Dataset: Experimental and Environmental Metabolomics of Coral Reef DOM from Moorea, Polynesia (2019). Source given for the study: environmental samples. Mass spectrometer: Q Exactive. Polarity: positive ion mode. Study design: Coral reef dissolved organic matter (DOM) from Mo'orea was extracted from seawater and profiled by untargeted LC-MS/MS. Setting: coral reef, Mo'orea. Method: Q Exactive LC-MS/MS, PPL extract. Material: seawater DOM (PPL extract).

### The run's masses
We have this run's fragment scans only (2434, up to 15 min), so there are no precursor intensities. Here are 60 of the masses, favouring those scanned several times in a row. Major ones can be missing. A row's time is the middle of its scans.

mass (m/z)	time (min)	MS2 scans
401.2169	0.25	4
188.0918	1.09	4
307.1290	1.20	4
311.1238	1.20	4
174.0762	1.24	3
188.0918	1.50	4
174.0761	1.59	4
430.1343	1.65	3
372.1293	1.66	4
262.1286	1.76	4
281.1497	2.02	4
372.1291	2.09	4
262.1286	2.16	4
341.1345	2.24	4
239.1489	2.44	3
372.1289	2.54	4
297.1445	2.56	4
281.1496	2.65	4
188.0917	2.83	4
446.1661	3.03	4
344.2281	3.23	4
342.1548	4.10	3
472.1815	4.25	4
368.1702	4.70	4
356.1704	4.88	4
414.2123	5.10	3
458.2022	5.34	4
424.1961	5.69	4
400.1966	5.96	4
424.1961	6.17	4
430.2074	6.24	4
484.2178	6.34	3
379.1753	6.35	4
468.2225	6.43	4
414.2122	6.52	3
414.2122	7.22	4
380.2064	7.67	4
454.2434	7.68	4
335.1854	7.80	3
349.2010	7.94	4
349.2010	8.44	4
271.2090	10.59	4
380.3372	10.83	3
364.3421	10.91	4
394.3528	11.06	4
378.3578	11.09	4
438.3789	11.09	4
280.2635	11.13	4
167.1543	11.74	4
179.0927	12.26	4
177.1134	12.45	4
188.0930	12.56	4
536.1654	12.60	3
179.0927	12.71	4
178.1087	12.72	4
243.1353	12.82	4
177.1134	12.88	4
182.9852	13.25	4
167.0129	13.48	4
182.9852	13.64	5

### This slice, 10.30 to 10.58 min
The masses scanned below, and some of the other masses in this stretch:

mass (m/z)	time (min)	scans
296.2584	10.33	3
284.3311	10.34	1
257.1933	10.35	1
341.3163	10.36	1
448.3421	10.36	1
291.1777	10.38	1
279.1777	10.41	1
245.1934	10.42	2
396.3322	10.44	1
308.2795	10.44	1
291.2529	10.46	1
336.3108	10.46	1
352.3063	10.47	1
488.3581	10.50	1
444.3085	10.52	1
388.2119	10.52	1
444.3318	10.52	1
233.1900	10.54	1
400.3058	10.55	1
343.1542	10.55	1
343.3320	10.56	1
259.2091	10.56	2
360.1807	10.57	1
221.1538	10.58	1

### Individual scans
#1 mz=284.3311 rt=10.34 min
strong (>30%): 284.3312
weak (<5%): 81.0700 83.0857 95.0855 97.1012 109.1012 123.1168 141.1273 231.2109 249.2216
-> Ion formula probably C19H42N+. This scan alone may not settle the call.

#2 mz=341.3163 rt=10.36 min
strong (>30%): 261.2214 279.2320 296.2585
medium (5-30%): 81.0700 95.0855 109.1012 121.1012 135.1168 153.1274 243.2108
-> Ion formula probably C20H41N2O2+. Another ion of the same compound would help confirm this. (p = 0.55).
Fragment ions:
  296.2585 C18H34NO2+ (loss of C2H7N)
  153.1274 C10H17O+ (loss of C10H24N2O)
  135.1168 C10H15+
  121.1012 C9H13+
  109.1012 C8H13+
  95.0855 C7H11+
  81.0700 C6H9+

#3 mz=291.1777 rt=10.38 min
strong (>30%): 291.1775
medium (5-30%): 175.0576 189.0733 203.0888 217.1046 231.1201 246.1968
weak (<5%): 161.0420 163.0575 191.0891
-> Ion formula probably C18H27OS+. (p = 0.90).
Fragment ions:
  291.1775 precursor
  231.1201 C15H19S+ (loss of C3H8O)
  217.1046 C14H17S+ (loss of C4H10O)
  203.0888 C13H15S+ (loss of C5H12O)
  191.0891 C12H15S+ (loss of C6H12O)
  189.0733 C12H13S+ (loss of C6H14O)
  175.0576 C11H11S+ (loss of C7H16O)
  163.0575 C10H11S+ (loss of C8H16O)
  161.0420 C10H9S+ (loss of C8H18O)

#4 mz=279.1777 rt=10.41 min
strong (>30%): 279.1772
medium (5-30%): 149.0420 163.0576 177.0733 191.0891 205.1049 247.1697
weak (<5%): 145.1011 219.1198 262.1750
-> Ion formula probably C17H27OS+. (p = 0.81).
Fragment ions:
  279.1772 precursor
  262.1750 C17H26S+•
  219.1198 C14H19S+ (loss of C3H8O)
  205.1049 C13H17S+ (loss of C4H10O)
  191.0891 C12H15S+ (loss of C5H12O)
  177.0733 C11H13S+ (loss of C6H14O)
  163.0576 C10H11S+ (loss of C7H16O)
  149.0420 C9H9S+ (loss of C8H18O)
  145.1011 C11H13+ (loss of C6H14OS)

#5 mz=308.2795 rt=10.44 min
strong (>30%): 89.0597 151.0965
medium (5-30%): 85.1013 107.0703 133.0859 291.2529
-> Tentatively 2-[2-(2-decoxyethoxy)ethoxy]ethanol, CCCCCCCCCCOCCOCCOCCO or a related isomer (C16H34O4, [M+NH4]+). (p = 0.56). Likely class: Organooxygen compounds.
Fragment ions:
  291.2529 C16H35O4+ (loss of NH3)
  151.0965 C6H15O4+ (loss of C10H23N)
  107.0703 C4H11O3+
  85.1013 C6H13+

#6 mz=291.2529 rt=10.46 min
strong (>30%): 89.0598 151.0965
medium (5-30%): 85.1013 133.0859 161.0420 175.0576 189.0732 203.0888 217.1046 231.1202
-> Comes out with scan 5, and the two masses fit one molecule, C16H34O4, as [M+NH4]+ there and [M+H]+ here. Tentatively 2-[2-(2-decoxyethoxy)ethoxy]ethanol, CCCCCCCCCCOCCOCCOCCO or a related isomer (C16H34O4, [M+H]+). (p = 0.55).
Fragment ions:
  151.0965 C6H15O4+ (loss of C10H20)
  85.1013 C6H13+

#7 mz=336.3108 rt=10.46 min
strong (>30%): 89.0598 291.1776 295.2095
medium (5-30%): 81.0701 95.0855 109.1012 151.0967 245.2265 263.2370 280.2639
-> Ion formula C18H42NO4+; adduct and structure open.

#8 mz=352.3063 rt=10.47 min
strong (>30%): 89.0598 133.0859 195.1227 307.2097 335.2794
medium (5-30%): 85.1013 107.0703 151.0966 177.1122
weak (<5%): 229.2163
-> Precursor loses NH3 to 335.2794. Small ions: 151.0966 C6H15O4+, 133.0859 C6H13O3+, 107.0703 C4H11O3+, 89.0598 C4H9O2+, 85.1013 C6H13+. Commonly read as 133.0859 (polyethylene glycol unit), 89.0598 (polyethylene glycol unit), though other structures fit. No confident formula. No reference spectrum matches.

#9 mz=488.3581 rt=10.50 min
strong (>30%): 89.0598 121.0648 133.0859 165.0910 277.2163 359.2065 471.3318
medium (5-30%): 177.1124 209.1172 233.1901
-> Likely CC(C)(C)CC(C)(C)c1ccc(OCCOCCOCCOCCOCCOCCO)cc1 (C26H46O7, [M+NH4]+). (p = 0.78).
Possible structures for C26H46O7 [M+NH4]+ (probability):
  78% CC(C)(C)CC(C)(C)c1ccc(OCCOCCOCCOCCOCCOCCO)cc1
  22% none of these
Fragment ions:
  471.3318 C26H47O7+ (loss of NH3)
  359.2065 C18H31O7+ from *c1ccc(OCCOCCOCCOCCOCCOCCO)cc1
  233.1901 C16H25O+ from *CCOc1ccc(C(C)(C)CC(C)(C)C)cc1
  209.1172 C12H17O3+
  165.0910 C10H13O2+
  121.0648 C8H9O+

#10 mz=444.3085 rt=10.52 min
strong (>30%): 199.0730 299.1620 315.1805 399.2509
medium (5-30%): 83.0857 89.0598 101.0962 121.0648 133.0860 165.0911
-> Ion formula probably C20H47NO7P+. This scan alone may not settle the call. (p = 0.83).
Fragment ions:
  399.2509 C18H40O7P+ (loss of C2H7N)
  299.1620 C12H28O6P+ (loss of C8H19NO)
  199.0730 C6H16O5P+
  165.0911 C10H13O2+
  133.0860 C6H13O3+
  121.0648 C8H9O+
  101.0962 C6H13O+
  89.0598 C4H9O2+
  83.0857 C6H11+

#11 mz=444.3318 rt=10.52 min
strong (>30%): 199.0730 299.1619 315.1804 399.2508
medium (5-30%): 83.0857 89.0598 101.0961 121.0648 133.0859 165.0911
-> C24H46NO6+; most likely C24H42O6 as [M+NH4]+. No structure assigned. Some main peaks are unassigned, so the spectrum may be mixed.

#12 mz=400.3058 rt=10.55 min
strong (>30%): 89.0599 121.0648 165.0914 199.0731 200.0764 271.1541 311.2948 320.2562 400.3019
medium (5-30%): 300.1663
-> C22H42NO5+; most likely C22H38O5 as [M+NH4]+. No structure assigned. This scan alone may not settle the call. (p = 0.92).
Possible structures for C22H38O5 [M+NH4]+ (probability):
  37% Triton X-45(n=4), CC(C)(C)CC(C)(C)c1ccc(OCCOCCOCCOCCO)cc1
  63% none of these
Fragment ions:
  400.3019 precursor
  311.2948 C20H39O2+ (loss of C2H3NO3)
  271.1541 C14H23O5+ (loss of C8H19N)
  165.0914 C10H13O2+
  121.0648 C8H9O+

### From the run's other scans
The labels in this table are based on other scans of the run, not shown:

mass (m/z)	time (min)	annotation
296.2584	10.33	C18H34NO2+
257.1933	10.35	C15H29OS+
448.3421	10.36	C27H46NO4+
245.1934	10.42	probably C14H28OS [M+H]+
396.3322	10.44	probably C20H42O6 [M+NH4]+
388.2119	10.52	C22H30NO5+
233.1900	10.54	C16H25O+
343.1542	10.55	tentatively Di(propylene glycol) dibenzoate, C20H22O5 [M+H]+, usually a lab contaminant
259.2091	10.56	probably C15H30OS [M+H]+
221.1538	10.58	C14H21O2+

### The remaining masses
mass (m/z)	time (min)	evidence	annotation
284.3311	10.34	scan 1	tentatively C19H42N+
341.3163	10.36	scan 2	tentatively C20H41N2O2+
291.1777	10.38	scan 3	tentatively C18H27OS+
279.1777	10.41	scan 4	tentatively C17H27OS+
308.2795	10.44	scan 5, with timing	probably [M+NH4]+ of the molecule that gives 291.2529 (tentatively 2-[2-(2-decoxyethoxy)ethoxy]ethanol or an isomer), usually a lab contaminant
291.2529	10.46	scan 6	tentatively 2-[2-(2-decoxyethoxy)ethoxy]ethanol or an isomer, C16H34O4 [M+H]+, usually a lab contaminant
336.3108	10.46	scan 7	probably C18H42NO4+, in a PEG-type series, so probably a contaminant
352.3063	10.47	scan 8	unknown
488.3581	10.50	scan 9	likely CC(C)(C)CC(C)(C)c1ccc(OCCOCCOCCOCCOCCOCCO)cc1, C26H46O7 [M+NH4]+, usually a lab contaminant
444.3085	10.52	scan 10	tentatively C20H47NO7P+
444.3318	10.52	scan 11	probably C24H42O6 [M+NH4]+ (the spectrum may be mixed)
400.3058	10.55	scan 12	probably C22H38O5 [M+NH4]+
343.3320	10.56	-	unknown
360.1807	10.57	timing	probably [M+NH4]+ of the molecule that gives 343.1542 (tentatively Di(propylene glycol) dibenzoate), usually a lab contaminant

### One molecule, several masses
- At 10.46 min, 2 masses probably come from one molecule, tentatively 2-[2-(2-decoxyethoxy)ethoxy]ethanol or an isomer (C16H34O4), usually a lab contaminant: 291.2529 [M+H]+ and 308.2795 [M+NH4]+.
- At 10.55 min, 2 masses probably come from one molecule, tentatively Di(propylene glycol) dibenzoate (C20H22O5), usually a lab contaminant: 343.1542 [M+H]+ and 360.1807 [M+NH4]+.